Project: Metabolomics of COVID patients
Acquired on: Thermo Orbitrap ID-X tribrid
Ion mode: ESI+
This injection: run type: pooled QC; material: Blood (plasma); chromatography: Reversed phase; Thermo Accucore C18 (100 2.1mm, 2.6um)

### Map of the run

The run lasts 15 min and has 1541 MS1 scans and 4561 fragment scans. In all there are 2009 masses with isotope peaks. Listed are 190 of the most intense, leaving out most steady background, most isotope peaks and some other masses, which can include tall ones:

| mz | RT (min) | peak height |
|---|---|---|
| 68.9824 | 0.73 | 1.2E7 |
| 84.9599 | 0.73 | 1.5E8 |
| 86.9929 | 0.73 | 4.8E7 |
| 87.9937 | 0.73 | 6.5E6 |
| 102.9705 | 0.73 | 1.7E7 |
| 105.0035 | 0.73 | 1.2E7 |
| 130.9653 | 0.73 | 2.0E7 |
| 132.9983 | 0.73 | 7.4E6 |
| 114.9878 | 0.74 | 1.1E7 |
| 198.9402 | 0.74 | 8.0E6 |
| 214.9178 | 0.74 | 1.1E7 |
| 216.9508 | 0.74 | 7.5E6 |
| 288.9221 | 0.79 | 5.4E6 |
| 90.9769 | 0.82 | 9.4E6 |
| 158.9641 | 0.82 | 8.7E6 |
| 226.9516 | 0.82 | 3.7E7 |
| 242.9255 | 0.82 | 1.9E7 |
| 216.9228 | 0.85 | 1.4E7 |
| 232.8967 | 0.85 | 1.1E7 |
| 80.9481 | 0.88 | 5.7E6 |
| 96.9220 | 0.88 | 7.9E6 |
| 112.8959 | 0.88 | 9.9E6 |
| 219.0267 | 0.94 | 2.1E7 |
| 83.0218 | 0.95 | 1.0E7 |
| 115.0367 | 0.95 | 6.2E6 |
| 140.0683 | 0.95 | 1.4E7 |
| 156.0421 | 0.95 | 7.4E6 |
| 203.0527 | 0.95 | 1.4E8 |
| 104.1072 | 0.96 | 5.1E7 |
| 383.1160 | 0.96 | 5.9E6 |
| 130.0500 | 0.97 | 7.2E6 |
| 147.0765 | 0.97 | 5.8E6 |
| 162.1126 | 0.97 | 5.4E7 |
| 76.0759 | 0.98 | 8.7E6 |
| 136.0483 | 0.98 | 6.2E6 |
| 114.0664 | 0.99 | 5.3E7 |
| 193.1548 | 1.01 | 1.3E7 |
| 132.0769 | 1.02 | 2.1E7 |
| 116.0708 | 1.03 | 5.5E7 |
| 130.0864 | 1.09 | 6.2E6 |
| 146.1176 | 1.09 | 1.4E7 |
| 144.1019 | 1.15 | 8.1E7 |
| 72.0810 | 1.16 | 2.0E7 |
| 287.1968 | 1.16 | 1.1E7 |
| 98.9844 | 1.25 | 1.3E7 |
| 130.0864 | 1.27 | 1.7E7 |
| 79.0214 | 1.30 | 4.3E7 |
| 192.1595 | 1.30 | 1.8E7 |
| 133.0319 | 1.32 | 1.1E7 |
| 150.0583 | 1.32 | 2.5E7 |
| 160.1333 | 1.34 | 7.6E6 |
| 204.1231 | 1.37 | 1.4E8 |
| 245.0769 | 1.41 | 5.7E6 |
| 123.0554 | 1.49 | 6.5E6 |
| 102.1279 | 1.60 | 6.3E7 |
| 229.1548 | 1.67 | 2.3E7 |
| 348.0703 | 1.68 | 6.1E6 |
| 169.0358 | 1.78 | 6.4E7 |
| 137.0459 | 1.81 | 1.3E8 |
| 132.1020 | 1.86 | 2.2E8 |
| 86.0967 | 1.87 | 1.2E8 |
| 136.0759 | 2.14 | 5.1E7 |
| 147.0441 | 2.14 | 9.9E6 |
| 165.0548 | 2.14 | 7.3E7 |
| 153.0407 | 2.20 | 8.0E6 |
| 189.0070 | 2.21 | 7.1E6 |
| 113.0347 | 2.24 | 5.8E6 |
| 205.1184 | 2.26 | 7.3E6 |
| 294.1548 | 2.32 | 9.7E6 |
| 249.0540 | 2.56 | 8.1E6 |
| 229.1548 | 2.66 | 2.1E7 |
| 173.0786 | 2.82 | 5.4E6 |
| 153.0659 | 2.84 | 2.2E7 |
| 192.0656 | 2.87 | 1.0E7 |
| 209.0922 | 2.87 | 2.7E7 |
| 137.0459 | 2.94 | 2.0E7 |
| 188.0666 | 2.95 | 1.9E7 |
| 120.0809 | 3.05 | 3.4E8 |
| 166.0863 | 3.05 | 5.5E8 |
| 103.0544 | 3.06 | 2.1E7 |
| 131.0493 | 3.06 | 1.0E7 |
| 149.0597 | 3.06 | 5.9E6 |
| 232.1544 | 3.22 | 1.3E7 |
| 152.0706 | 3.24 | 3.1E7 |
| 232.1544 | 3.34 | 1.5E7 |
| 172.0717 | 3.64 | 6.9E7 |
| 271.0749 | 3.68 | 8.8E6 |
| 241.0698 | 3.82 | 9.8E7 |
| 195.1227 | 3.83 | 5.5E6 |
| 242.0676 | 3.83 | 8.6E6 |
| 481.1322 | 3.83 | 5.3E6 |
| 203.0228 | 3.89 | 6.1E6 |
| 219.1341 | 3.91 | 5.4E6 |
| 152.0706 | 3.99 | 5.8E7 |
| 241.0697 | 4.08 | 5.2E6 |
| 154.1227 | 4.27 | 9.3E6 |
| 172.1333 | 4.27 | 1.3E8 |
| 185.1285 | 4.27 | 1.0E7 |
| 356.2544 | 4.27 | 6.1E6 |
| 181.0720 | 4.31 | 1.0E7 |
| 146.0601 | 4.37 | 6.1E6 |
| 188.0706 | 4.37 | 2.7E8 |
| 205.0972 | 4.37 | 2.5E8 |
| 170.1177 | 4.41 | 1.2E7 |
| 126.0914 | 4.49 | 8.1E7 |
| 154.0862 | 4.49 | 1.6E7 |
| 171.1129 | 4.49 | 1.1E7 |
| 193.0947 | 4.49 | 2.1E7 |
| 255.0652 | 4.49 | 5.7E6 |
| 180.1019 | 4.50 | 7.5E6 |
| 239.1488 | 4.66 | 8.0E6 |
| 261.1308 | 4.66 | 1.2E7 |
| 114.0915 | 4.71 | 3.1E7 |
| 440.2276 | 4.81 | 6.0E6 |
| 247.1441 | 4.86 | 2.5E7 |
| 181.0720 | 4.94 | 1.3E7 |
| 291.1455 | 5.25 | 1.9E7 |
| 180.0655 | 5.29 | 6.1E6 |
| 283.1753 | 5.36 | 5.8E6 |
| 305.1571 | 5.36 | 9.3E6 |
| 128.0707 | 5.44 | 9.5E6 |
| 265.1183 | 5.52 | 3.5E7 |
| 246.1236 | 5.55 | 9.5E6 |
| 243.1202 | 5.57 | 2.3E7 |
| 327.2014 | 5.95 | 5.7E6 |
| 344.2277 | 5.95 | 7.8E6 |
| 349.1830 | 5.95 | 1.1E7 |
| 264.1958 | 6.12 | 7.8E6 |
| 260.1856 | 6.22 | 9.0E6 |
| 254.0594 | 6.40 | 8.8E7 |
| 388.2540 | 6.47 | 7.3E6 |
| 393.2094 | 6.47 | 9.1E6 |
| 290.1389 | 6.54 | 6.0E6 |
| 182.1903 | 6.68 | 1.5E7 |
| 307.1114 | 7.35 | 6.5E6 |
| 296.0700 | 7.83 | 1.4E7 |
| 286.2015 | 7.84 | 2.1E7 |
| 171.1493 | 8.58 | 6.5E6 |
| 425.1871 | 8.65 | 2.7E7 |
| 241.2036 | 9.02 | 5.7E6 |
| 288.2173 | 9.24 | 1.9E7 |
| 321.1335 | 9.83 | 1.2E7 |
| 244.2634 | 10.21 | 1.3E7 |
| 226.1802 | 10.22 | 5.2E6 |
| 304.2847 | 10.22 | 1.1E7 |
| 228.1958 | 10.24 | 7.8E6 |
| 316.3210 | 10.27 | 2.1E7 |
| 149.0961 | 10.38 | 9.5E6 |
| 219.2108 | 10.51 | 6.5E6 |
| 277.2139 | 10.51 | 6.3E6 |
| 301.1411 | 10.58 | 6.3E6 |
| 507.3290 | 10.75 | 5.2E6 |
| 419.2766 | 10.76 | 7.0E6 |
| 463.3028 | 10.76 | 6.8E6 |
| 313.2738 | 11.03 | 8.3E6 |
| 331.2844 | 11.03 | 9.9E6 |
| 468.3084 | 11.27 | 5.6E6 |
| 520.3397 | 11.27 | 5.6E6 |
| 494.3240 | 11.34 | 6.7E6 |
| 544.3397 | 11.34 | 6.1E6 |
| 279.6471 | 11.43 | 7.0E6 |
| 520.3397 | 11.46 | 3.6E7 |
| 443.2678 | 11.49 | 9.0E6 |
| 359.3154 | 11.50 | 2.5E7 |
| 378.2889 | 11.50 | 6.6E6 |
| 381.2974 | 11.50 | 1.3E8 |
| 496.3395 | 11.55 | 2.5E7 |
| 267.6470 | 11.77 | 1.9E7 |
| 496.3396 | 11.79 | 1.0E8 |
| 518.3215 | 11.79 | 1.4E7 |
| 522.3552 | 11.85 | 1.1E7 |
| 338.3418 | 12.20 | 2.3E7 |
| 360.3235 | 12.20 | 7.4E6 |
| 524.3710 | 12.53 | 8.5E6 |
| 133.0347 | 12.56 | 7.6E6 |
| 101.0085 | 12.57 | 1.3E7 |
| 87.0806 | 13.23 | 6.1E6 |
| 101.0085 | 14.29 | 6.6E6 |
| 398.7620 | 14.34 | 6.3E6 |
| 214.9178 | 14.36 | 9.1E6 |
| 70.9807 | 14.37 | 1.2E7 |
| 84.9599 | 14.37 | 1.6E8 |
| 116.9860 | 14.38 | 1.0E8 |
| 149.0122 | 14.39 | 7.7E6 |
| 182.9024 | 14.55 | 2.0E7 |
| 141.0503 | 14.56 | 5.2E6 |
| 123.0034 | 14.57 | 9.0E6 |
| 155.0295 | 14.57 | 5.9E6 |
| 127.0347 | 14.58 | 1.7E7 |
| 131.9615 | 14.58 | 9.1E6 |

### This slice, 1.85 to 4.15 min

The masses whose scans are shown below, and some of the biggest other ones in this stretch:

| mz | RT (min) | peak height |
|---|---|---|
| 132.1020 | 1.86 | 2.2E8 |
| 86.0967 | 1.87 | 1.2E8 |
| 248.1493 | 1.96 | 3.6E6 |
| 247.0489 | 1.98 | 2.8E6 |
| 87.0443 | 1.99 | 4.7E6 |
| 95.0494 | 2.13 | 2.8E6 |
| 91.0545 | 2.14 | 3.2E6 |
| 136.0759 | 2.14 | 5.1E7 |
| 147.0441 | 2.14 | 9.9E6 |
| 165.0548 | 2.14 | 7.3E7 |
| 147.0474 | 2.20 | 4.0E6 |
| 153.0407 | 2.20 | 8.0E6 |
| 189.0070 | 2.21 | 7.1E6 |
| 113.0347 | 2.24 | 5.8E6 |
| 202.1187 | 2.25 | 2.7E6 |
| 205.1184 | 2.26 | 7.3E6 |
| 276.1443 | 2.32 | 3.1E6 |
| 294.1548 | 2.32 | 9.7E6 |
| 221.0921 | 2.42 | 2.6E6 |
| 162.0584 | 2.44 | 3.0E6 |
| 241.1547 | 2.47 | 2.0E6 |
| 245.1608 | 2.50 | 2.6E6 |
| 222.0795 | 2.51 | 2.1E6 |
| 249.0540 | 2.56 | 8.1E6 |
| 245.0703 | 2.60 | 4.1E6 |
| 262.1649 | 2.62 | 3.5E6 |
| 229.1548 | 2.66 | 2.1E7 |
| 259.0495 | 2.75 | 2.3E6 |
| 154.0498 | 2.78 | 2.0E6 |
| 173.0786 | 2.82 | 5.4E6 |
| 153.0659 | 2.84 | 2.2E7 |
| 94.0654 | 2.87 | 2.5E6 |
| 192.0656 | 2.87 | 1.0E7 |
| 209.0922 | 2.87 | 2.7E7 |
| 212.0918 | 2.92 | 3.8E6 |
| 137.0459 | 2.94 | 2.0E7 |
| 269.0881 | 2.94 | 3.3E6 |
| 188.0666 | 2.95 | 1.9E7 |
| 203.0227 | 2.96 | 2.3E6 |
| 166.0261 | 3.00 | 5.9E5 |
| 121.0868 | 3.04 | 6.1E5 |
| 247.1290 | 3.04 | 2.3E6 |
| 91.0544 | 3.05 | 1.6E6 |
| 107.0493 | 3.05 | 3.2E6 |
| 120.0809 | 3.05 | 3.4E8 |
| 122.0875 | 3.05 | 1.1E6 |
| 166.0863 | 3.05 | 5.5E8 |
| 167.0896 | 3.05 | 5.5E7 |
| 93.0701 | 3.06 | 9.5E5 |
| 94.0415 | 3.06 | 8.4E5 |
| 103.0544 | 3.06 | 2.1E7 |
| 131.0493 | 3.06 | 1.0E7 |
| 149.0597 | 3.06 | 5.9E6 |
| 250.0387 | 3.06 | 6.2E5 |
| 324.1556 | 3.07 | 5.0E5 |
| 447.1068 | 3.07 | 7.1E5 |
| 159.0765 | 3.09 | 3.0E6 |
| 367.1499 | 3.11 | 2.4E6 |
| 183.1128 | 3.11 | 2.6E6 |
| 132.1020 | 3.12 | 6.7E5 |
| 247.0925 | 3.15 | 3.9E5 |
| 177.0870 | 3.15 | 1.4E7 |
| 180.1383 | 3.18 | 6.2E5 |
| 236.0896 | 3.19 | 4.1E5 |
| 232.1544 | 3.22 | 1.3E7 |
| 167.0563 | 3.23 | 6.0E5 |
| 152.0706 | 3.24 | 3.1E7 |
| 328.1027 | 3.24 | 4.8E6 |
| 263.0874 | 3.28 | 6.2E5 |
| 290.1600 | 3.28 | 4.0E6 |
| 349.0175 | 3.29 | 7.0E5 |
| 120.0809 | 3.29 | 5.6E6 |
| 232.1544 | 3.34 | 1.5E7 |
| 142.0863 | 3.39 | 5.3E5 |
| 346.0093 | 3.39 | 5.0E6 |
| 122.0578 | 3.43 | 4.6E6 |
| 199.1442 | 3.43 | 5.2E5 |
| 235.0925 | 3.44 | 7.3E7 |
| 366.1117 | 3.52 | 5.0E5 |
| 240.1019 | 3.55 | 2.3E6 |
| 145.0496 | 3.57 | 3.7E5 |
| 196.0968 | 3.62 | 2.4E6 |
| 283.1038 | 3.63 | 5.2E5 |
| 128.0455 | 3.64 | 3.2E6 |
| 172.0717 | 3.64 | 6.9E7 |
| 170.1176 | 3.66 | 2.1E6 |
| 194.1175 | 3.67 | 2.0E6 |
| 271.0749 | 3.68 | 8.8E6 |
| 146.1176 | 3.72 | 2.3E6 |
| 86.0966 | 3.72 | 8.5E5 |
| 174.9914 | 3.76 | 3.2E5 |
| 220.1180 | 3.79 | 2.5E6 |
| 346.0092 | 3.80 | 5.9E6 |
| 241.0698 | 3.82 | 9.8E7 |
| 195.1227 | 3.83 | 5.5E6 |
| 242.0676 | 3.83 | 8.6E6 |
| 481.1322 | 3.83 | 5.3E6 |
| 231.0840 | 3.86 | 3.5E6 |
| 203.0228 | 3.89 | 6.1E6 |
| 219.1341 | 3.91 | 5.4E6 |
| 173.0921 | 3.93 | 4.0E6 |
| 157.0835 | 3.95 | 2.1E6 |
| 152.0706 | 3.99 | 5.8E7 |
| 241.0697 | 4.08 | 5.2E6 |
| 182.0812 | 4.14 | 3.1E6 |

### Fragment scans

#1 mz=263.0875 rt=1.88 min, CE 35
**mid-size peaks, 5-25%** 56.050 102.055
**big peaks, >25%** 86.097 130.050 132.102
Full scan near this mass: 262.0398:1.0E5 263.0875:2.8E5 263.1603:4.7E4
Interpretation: C9H15N2O7+; most likely C9H14N2O7 as [M+H]+. No structure assigned.
Peak formulas, by exact mass:
  132.102: C6H14NO2+
  130.050: C5H8NO3+
  102.055: C4H8NO2+
  86.097: C5H12N+
  56.050: C3H6N+

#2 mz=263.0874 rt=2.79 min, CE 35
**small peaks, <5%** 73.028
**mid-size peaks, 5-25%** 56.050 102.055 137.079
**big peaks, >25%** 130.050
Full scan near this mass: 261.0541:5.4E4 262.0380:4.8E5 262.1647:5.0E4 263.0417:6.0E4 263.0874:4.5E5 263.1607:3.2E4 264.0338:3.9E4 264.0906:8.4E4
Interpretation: C9H15N2O7+; most likely C9H14N2O7 as [M+H]+. No structure assigned.
Ranked candidates for C9H14N2O7 [M+H]+:
  O=CN(CCN(CC(=O)O)CC(=O)O)CC(=O)O (in silico): 21%
  not listed: 79%
Peak formulas, by exact mass:
  130.050: C5H8NO3+
  102.055: C4H8NO2+
  56.050: C3H6N+

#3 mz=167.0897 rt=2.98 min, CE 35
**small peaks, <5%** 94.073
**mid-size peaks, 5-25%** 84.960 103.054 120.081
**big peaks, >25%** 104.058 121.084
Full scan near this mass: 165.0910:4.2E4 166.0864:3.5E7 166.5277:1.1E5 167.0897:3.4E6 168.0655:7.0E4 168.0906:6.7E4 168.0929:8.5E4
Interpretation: Ion formula C9H12NO2+; adduct and structure open. The selected precursor is its M+1 isotope peak.

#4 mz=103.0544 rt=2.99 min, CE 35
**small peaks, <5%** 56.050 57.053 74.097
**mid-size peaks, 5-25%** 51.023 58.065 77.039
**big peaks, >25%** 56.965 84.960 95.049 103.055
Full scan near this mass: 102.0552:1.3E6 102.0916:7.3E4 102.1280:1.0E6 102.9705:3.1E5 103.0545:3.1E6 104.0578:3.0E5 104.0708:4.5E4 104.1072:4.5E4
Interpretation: Ion formula C8H7+; adduct and structure open. May be an in-source fragment. Some main peaks are unassigned, so the spectrum may be mixed.

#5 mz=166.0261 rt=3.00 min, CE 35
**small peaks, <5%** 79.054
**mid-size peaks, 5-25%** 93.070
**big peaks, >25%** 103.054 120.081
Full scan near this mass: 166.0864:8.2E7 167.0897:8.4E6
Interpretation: Not annotated. The spectrum may be mixed.

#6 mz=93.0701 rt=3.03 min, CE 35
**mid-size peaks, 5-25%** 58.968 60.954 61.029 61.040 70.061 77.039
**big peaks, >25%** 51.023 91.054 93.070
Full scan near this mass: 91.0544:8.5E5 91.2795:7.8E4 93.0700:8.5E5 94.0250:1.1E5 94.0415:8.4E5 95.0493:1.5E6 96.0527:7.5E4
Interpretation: Ion formula C7H9+; adduct and structure open.

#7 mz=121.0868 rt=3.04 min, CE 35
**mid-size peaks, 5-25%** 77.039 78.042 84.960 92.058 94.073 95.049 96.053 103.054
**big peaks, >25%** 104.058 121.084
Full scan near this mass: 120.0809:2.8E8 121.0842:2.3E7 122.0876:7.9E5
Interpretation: Low-mass fragments fit 77.039 C6H5+.

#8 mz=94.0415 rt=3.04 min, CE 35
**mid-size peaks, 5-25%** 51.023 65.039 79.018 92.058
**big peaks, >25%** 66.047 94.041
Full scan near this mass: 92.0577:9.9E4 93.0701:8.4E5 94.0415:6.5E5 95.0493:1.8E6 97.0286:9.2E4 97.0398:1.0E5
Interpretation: Mass differences fit CO to 66.047. Low-mass fragments fit 79.018 C5H3O+, 65.039 C5H5+, 51.023 C4H3+.

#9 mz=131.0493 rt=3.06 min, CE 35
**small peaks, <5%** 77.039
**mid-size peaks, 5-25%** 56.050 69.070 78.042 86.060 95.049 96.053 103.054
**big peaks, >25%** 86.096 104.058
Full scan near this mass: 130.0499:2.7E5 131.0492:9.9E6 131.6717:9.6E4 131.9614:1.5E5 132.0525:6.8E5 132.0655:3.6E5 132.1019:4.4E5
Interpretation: Low-mass fragments fit 103.054 C8H7+, 69.070 C5H9+, 56.050 C3H6N+.

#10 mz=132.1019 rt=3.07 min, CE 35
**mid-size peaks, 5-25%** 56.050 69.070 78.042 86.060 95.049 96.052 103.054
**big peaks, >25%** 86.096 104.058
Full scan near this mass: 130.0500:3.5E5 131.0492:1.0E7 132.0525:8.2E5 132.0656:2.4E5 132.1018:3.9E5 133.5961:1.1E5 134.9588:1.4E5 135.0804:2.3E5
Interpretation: C6H14NO2+; most likely C6H13NO2 as [M+H]+. No structure assigned.
Ranked candidates for C6H13NO2 [M+H]+:
  Leucine, CC(C)CC(N)C(=O)O: 44%
  Isoleucine, CCC(C)C(N)C(=O)O: 9%
  not listed: 47%
Peak formulas, by exact mass:
  86.096: C5H12N+ (loss of CH2O2)
  86.060: C4H8NO+ (loss of C2H6O)
  69.070: C5H9+ (loss of CH5NO2)
  56.050: C3H6N+ (loss of C3H8O2)

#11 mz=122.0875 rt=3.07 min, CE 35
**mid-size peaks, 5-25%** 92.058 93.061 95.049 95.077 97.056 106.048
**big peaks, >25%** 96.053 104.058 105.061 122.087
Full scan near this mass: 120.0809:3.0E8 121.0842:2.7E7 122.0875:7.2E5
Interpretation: Mass differences fit NH3 to 105.061, HCN to 95.077.

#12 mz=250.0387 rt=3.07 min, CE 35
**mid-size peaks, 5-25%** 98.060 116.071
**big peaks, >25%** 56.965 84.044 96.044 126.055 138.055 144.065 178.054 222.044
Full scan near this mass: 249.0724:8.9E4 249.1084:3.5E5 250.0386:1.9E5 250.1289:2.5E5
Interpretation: Mass differences fit CO to 222.044. Low-mass fragments fit 144.065 C6H10NO3+, 138.055 C7H8NO2+, 126.055 C6H8NO2+, 116.071 C5H10NO2+, 98.060 C5H8NO+, 96.044 C5H6NO+, 84.044 C4H6NO+. The spectrum may be mixed.

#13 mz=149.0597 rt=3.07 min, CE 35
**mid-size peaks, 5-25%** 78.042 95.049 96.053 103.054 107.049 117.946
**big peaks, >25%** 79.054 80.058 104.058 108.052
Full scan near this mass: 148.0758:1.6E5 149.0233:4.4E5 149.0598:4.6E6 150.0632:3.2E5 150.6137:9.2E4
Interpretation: C9H9O2+; most likely C9H8O2 as [M+H]+. No structure assigned. Some main peaks are unassigned, so the spectrum may be mixed.

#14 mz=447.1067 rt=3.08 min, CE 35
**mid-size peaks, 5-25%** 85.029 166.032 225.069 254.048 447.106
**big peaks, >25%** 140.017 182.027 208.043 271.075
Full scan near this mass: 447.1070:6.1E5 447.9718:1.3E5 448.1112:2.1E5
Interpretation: C17H23N2O10S+; most likely C17H22N2O10S as [M+H]+. No structure assigned.
Ranked candidates for C17H22N2O10S [M+H]+:
  CC(=O)Nc1ccc(OC2OC(C(=O)O)C(O)C(O)C2O)c(SCC(N)C(=O)O)c1 (in silico): 9%
  CC(=O)Nc1ccc(O)c(SCC(N)C(=O)OC2OC(C(=O)O)C(O)C(O)C2O)c1 (in silico): 3%
  not listed: 88%
Peak formulas, by exact mass:
  447.106: C17H23N2O10S+ precursor
  271.075: C11H15N2O4S+
  254.048: C11H12NO4S+
  225.069: C10H13N2O2S+
  208.043: C10H10NO2S+
  182.027: C8H8NO2S+
  166.032: C8H8NOS+
  140.017: C6H6NOS+
  85.029: C4H5O2+

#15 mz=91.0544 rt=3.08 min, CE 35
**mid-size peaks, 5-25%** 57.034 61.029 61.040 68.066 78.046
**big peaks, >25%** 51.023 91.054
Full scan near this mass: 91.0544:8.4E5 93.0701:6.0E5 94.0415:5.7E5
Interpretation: Best ion formula, uncertain: C7H7+. This scan alone may not settle the call.
Peak formulas, by exact mass:
  91.054: C7H7+ precursor
  78.046: C6H6+•
  51.023: C4H3+ (loss of C3H4)

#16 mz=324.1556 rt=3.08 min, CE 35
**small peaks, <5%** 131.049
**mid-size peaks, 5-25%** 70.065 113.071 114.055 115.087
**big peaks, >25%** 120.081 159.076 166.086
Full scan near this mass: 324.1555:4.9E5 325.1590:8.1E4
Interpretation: Best ion formula, uncertain: C15H22N3O5+.
Ranked candidates for C15H21N3O5 [M+H]+:
  Thr-Gly-Phe, CC(O)C(N)C(=O)NCC(=O)NC(Cc1ccccc1)C(=O)O: 13%
  Gly-Thr-Phe, CC(O)C(NC(=O)CN)C(=O)NC(Cc1ccccc1)C(=O)O: 11%
  Ser-Ala-Phe, CC(NC(=O)C(N)CO)C(=O)NC(Cc1ccccc1)C(=O)O: 10%
  Ala-Ser-Phe, CC(N)C(=O)NC(CO)C(=O)NC(Cc1ccccc1)C(=O)O: 9%
  Phe-Ser-Ala, CC(NC(=O)C(CO)NC(=O)C(N)Cc1ccccc1)C(=O)O: 9%
  not listed: 48%
Peak formulas, by exact mass:
  166.086: C9H12NO2+
  159.076: C6H11N2O3+
  120.081: C8H10N+
  115.087: C5H11N2O+
  114.055: C5H8NO2+
  113.071: C5H9N2O+
  70.065: C4H8N+

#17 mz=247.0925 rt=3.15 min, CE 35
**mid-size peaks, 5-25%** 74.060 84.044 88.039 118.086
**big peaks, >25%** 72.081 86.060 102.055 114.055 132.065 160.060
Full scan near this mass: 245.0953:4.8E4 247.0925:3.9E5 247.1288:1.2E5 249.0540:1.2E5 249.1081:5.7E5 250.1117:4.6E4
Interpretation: Ion formula C9H15N2O6+; adduct and structure open.
Peak formulas, by exact mass:
  160.060: C6H10NO4+ (loss of C3H5NO2)
  132.065: C5H10NO3+
  118.086: C5H12NO2+
  114.055: C5H8NO2+
  102.055: C4H8NO2+
  88.039: C3H6NO2+
  86.060: C4H8NO+
  84.044: C4H6NO+
  74.060: C3H8NO+
  72.081: C4H10N+

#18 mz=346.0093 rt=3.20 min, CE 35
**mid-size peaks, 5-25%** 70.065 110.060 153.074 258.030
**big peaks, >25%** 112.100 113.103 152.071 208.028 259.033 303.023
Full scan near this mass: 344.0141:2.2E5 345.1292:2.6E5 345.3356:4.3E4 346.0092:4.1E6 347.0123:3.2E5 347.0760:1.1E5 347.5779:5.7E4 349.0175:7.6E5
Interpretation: Reads as iron adduct ion (FeC10H14N2O8+). This scan alone may not settle the call.

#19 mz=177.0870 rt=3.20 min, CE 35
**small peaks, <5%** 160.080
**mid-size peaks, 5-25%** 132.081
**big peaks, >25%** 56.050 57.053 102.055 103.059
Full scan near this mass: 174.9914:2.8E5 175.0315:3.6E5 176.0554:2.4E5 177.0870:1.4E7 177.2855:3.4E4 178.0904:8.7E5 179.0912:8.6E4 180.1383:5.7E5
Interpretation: Likely Ethylenediaminediacetic acid, O=C(O)CNCCNCC(=O)O (C6H12N2O4, [M+H]+). Some main peaks are unassigned, so the spectrum may be mixed.

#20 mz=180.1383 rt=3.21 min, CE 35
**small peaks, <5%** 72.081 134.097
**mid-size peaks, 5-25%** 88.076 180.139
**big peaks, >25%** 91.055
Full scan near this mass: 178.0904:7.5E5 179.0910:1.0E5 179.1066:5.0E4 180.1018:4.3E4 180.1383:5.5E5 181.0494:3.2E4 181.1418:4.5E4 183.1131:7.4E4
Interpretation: Ion formula C11H18NO+; adduct and structure open. Class: Benzene and substituted derivatives.
Peak formulas, by exact mass:
  180.139: C11H18NO+ precursor
  91.055: C7H7+ (loss of C4H11NO)
  88.076: C4H10NO+ (loss of C7H8)
  72.081: C4H10N+

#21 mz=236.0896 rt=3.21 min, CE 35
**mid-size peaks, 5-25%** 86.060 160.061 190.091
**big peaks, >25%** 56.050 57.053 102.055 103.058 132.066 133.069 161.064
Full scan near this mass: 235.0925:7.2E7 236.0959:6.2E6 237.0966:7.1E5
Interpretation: Low-mass fragments fit 160.061 C6H10NO4+, 132.066 C5H10NO3+, 102.055 C4H8NO2+, 86.060 C4H8NO+, 56.050 C3H6N+. The spectrum may be mixed.

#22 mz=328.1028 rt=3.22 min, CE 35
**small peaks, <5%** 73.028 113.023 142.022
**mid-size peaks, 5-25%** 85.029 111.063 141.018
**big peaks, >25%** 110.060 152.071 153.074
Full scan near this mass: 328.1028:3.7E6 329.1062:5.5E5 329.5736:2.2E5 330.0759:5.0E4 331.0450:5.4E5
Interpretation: [M+H]+ of C14H17NO8; probably Acetaminophen glucuronide, CC(=O)Nc1ccc(OC2OC(C(=O)O)C(O)C(O)C2O)cc1 or a near isomer. Class: Organooxygen compounds.
Peak formulas, by exact mass:
  152.071: C8H10NO2+
  141.018: C6H5O4+
  110.060: C6H8NO+
  85.029: C4H5O2+

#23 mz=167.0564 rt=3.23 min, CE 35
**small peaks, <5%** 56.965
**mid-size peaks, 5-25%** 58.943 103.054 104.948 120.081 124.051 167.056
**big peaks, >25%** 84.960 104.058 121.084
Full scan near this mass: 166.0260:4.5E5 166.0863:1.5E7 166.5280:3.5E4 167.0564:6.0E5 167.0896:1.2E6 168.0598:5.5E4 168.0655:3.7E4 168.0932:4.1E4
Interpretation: Best ion formula, uncertain: C6H7N4O2+. Some main peaks are unassigned, so the spectrum may be mixed. The spectrum may be mixed.

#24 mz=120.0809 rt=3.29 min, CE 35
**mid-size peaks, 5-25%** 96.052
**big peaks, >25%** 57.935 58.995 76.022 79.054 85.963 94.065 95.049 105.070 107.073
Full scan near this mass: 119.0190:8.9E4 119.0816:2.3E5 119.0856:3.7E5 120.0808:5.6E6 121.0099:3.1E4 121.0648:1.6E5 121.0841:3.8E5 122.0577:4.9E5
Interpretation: Ion formula C8H10N+; adduct and structure open. This scan alone may not settle the call. Some main peaks are unassigned, so the spectrum may be mixed.

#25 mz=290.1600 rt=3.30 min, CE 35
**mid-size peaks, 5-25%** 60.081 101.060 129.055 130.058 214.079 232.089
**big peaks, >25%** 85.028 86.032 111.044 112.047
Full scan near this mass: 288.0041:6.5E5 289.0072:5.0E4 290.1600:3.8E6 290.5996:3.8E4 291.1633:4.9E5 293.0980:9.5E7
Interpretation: Lipid: CAR 6:1;O2 (C13H23NO6, [M+H]+). Only the carbons, unsaturation and extra oxygens of the chain are known.
Peak formulas, by exact mass:
  129.055: C6H9O3+
  111.044: C6H7O2+
  101.060: C5H9O2+
  85.028: C4H5O2+
  60.081: C3H10N+

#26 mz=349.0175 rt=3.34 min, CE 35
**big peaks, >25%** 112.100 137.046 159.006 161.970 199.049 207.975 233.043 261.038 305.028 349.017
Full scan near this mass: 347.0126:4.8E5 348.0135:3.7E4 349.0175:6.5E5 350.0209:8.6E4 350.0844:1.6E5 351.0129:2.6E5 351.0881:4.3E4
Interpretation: Mass differences fit CO2 to 305.028. Low-mass fragments fit 137.046 C5H5N4O+.

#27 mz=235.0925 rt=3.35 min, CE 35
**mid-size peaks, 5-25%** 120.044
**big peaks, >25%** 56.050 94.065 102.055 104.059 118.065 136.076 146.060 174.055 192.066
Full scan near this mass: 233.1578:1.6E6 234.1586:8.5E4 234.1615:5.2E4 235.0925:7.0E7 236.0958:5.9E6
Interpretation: C8H15N2O6+; most likely C8H14N2O6 as [M+H]+. No structure assigned.

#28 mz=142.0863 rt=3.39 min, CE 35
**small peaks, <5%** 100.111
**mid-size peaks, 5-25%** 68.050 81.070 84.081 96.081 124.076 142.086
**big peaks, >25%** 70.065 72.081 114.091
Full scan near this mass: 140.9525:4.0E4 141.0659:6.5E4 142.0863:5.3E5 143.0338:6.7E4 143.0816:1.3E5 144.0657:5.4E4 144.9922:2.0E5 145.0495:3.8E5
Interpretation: Ion formula C7H12NO2+; adduct and structure open.
Peak formulas, by exact mass:
  142.086: C7H12NO2+ precursor
  124.076: C7H10NO+ (loss of H2O)
  114.091: C6H12NO+ (loss of CO)
  96.081: C6H10N+ (loss of CH2O2)
  84.081: C5H10N+ (loss of C2H2O2)
  81.070: C6H9+ (loss of CH3NO2)
  72.081: C4H10N+ (loss of C3H2O2)
  70.065: C4H8N+ (loss of C3H4O2)
  68.050: C4H6N+ (loss of C3H6O2)

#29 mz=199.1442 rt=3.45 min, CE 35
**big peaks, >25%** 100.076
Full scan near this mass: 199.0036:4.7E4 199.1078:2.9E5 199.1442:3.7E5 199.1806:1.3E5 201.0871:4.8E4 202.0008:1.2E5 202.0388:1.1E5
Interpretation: Ion formula C10H19N2O2+; adduct and structure open.
Peak formulas, by exact mass:
  100.076: C5H10NO+ (loss of C5H9NO)

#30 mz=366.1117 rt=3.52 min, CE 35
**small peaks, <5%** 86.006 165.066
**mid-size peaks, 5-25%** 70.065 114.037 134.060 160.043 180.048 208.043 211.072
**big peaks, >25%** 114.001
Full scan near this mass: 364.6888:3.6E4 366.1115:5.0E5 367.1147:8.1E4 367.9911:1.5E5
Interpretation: [M+H]+ of Amoxicillin (C16H19N3O5S); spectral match. CC1(C)SC2C(NC(=O)C(N)c3ccc(O)cc3)C(=O)N2C1C(=O)O.
Peak formulas, by exact mass:
  211.072: C9H11N2O4+
  208.043: C10H10NO2S+
  180.048: C9H10NOS+
  165.066: C8H9N2O2+ (*NC(=O)C(N)c1ccc(O)cc1)
  160.043: C6H10NO2S+
  134.060: C8H8NO+
  114.001: C4H4NOS+
  86.006: C3H4NS+
  70.065: C4H8N+

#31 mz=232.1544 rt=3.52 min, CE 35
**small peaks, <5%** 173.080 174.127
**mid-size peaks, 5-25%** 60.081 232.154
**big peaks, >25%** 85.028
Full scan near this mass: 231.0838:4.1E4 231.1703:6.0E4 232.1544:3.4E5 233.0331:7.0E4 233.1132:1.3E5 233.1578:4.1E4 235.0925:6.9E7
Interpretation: CAR 4:0, C11H22NO4, [M]+ (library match).
Peak formulas, by exact mass:
  232.154: C11H22NO4+ precursor
  173.080: C8H13O4+ (loss of C3H9N)
  85.028: C4H5O2+
  60.081: C3H10N+

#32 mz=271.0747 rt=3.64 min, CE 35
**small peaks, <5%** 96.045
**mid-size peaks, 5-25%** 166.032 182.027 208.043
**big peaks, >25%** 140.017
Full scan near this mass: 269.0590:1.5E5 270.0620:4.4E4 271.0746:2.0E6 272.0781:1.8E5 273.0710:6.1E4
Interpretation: Likely 3-(Cystein-S-yl)paracetamol, CC(=O)Nc1ccc(O)c(SCC(N)C(=O)O)c1 (C11H14N2O4S, [M+H]+).
Ranked candidates for C11H14N2O4S [M+H]+:
  3-(Cystein-S-yl)paracetamol, CC(=O)Nc1ccc(O)c(SCC(N)C(=O)O)c1: 75%
  CC(=O)Nc1ccc(O)cc1SCC(N)C(=O)O: 4%
  not listed: 21%
Peak formulas, by exact mass:
  208.043: C10H10NO2S+ (loss of CH5NO2)
  182.027: C8H8NO2S+ (*Sc1cc(NC(C)=O)ccc1O)
  166.032: C8H8NOS+
  140.017: C6H6NOS+

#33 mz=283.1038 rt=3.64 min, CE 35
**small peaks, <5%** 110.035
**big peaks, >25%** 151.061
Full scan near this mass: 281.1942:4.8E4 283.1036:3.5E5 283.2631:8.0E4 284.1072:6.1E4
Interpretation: C11H15N4O5+; most likely C11H14N4O5 as [M+H]+. No structure assigned.
Ranked candidates for C11H14N4O5 [M+H]+:
  1-Methylinosine, Cn1cnc2c(ncn2C2OC(CO)C(O)C2O)c1=O: 14%
  6-O-methylinosine, COc1ncnc2c1ncn2C1OC(CO)C(O)C1O: 9%
  not listed: 77%
Peak formulas, by exact mass:
  151.061: C6H7N4O+
  110.035: C4H4N3O+

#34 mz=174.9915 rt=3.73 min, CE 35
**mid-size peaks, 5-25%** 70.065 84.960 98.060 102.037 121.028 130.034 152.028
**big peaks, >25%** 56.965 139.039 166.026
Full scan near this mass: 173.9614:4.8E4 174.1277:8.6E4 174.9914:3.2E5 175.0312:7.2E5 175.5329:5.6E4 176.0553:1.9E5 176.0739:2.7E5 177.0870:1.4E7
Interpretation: Not annotated. The spectrum may be mixed.

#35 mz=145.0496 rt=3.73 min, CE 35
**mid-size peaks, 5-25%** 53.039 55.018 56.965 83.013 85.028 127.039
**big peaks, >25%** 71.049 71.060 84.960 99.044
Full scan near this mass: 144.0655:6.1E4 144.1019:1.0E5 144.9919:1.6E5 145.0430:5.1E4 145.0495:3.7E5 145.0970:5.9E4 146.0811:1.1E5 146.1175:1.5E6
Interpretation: Ion formula C6H9O4+; adduct and structure open.
Peak formulas, by exact mass:
  127.039: C6H7O3+ (loss of H2O)
  99.044: C5H7O2+ (loss of CH2O2)
  85.028: C4H5O2+ (loss of C2H4O2)
  83.013: C4H3O2+ (loss of C2H6O2)
  71.049: C4H7O+ (loss of C2H2O3)
  55.018: C3H3O+ (loss of C3H6O3)
  53.039: C4H5+ (loss of C2H4O4)

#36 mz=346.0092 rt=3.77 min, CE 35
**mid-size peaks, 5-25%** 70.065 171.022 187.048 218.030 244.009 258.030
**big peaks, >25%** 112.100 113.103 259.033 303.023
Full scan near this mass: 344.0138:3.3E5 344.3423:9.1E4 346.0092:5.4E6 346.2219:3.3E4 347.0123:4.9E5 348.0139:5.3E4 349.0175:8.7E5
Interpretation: Low-mass fragments fit 70.065 C4H8N+.

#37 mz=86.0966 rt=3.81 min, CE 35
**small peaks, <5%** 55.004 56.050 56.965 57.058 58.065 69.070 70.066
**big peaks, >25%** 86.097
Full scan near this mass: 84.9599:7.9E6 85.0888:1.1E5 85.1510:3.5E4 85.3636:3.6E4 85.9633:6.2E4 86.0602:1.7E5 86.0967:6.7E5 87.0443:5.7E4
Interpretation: Ion formula C5H12N+; adduct and structure open.
Peak formulas, by exact mass:
  86.097: C5H12N+ precursor
  70.066: C4H8N+ (loss of CH4)
  69.070: C5H9+ (loss of NH3)
  58.065: C3H8N+ (loss of C2H4)
  56.050: C3H6N+ (loss of C2H6)

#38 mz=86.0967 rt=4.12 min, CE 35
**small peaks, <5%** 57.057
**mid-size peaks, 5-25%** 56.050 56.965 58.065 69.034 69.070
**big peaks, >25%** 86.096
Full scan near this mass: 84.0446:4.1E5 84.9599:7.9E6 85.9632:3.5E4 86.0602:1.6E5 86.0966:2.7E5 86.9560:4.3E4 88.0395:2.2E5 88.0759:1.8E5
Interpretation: Ion formula C5H12N+; adduct and structure open. This scan alone may not settle the call.
Peak formulas, by exact mass:
  86.096: C5H12N+ precursor
  69.070: C5H9+ (loss of NH3)
  58.065: C3H8N+ (loss of C2H4)
  56.050: C3H6N+ (loss of C2H6)

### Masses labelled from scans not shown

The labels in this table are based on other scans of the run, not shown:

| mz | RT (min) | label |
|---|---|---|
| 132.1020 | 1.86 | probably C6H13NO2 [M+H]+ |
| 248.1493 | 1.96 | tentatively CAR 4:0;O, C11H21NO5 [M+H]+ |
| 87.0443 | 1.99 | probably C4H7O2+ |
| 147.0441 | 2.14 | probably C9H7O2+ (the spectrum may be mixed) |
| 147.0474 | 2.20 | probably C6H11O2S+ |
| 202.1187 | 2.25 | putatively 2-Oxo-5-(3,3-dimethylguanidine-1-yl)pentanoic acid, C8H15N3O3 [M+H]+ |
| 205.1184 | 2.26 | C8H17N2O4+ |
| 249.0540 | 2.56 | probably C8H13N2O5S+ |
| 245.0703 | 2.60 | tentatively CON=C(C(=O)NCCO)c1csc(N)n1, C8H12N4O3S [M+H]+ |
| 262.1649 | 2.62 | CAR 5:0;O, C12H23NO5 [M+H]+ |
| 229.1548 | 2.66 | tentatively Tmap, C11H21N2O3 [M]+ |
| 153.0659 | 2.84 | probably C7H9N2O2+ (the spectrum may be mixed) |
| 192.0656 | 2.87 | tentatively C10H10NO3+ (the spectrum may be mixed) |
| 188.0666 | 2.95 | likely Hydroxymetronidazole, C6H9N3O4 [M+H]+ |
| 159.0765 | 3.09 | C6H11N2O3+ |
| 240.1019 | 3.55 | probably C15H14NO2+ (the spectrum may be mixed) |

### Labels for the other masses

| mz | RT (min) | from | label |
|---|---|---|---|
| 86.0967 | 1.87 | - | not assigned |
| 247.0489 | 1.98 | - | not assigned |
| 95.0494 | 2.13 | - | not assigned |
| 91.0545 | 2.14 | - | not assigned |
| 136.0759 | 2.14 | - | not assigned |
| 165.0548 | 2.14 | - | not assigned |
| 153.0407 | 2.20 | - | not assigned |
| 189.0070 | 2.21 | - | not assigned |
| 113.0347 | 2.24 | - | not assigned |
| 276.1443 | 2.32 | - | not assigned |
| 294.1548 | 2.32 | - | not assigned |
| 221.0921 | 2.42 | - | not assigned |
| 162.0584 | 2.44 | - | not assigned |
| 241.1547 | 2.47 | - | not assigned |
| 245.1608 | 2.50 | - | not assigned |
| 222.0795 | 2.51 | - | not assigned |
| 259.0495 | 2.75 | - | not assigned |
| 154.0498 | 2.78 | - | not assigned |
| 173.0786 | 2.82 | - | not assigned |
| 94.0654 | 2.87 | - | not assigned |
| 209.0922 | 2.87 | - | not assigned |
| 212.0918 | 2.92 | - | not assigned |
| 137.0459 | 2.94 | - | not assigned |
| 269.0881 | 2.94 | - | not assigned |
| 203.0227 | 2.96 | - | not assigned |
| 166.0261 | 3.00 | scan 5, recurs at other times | not assigned (perhaps background, or a peak's tail) |
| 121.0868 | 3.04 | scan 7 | not assigned |
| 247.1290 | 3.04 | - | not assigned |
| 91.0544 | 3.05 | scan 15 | tentatively C7H7+ |
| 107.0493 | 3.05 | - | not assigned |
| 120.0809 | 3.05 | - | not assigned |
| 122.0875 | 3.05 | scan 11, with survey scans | probably an isotope peak of 120.0809 |
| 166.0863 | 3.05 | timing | probably [M+NH4]+ of the molecule that gives 149.0597 (C9H8O2) |
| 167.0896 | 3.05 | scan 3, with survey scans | probably an isotope peak of 166.0863 |
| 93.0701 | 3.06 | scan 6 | probably C7H9+ |
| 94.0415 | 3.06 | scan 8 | not assigned |
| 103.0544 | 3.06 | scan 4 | probably C8H7+ (the spectrum may be mixed) |
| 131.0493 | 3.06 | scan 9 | not assigned |
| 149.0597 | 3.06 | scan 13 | probably C9H8O2 [M+H]+ (the spectrum may be mixed) |
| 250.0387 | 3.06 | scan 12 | not assigned |
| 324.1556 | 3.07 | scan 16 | tentatively C15H22N3O5+ |
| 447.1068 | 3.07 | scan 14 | probably C17H22N2O10S [M+H]+ |
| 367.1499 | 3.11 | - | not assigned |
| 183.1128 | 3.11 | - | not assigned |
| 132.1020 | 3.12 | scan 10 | probably C6H13NO2 [M+H]+ |
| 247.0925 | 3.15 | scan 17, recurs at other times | C9H15N2O6+ (perhaps background, or a peak's tail) |
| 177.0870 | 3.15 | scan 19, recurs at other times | likely Ethylenediaminediacetic acid, C6H12N2O4 [M+H]+ (the spectrum may be mixed) (perhaps background, or a peak's tail) |
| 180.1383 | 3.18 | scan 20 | C11H18NO+ |
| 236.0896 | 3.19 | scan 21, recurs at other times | not assigned (perhaps background, or a peak's tail) |
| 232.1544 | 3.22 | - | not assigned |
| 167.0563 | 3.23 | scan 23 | tentatively C6H7N4O2+ (the spectrum may be mixed) |
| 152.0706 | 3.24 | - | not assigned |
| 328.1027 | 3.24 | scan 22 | likely Acetaminophen glucuronide or an isomer, C14H17NO8 [M+H]+ |
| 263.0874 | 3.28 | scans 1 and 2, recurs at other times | probably C9H14N2O7 [M+H]+ (perhaps background, or a peak's tail) |
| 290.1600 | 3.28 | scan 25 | CAR 6:1;O2, C13H23NO6 [M+H]+ |
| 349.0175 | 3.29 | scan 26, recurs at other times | not assigned (perhaps background, or a peak's tail) |
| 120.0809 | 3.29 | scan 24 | probably C8H10N+ (the spectrum may be mixed) |
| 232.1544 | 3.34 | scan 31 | putatively CAR 4:0, C11H22NO4 [M]+ |
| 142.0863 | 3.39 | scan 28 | C7H12NO2+ |
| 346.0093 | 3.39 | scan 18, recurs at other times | probably an iron adduct ion (perhaps background, or a peak's tail) |
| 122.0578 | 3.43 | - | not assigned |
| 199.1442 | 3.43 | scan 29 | C10H19N2O2+ |
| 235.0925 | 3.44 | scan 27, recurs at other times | probably C8H14N2O6 [M+H]+ (perhaps background, or a peak's tail) |
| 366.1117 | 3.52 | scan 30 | putatively Amoxicillin, C16H19N3O5S [M+H]+ |
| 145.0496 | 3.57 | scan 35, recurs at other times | C6H9O4+ (perhaps background, or a peak's tail) |
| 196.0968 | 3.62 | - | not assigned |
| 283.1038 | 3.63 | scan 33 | probably C11H14N4O5 [M+H]+ |
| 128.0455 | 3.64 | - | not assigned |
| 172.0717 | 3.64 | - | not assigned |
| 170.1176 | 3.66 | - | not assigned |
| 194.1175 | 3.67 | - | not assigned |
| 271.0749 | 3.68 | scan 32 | likely 3-(Cystein-S-yl)paracetamol, C11H14N2O4S [M+H]+ |
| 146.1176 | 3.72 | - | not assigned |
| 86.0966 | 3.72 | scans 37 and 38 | C5H12N+ |
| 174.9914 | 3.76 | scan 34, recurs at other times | not assigned (perhaps background, or a peak's tail) |
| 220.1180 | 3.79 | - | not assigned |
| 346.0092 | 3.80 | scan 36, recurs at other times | not assigned (perhaps background, or a peak's tail) |
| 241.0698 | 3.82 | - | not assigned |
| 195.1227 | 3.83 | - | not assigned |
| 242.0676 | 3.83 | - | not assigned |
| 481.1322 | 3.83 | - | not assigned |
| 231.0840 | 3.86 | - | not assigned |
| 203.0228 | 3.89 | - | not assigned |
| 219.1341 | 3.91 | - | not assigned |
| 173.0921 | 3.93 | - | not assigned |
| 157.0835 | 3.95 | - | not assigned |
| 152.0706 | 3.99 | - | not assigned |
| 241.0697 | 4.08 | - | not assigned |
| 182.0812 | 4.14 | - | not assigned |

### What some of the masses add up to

- At 3.06 min, 2 masses probably come from one molecule, C9H8O2: 149.0597 [M+H]+ and 166.0863 [M+NH4]+.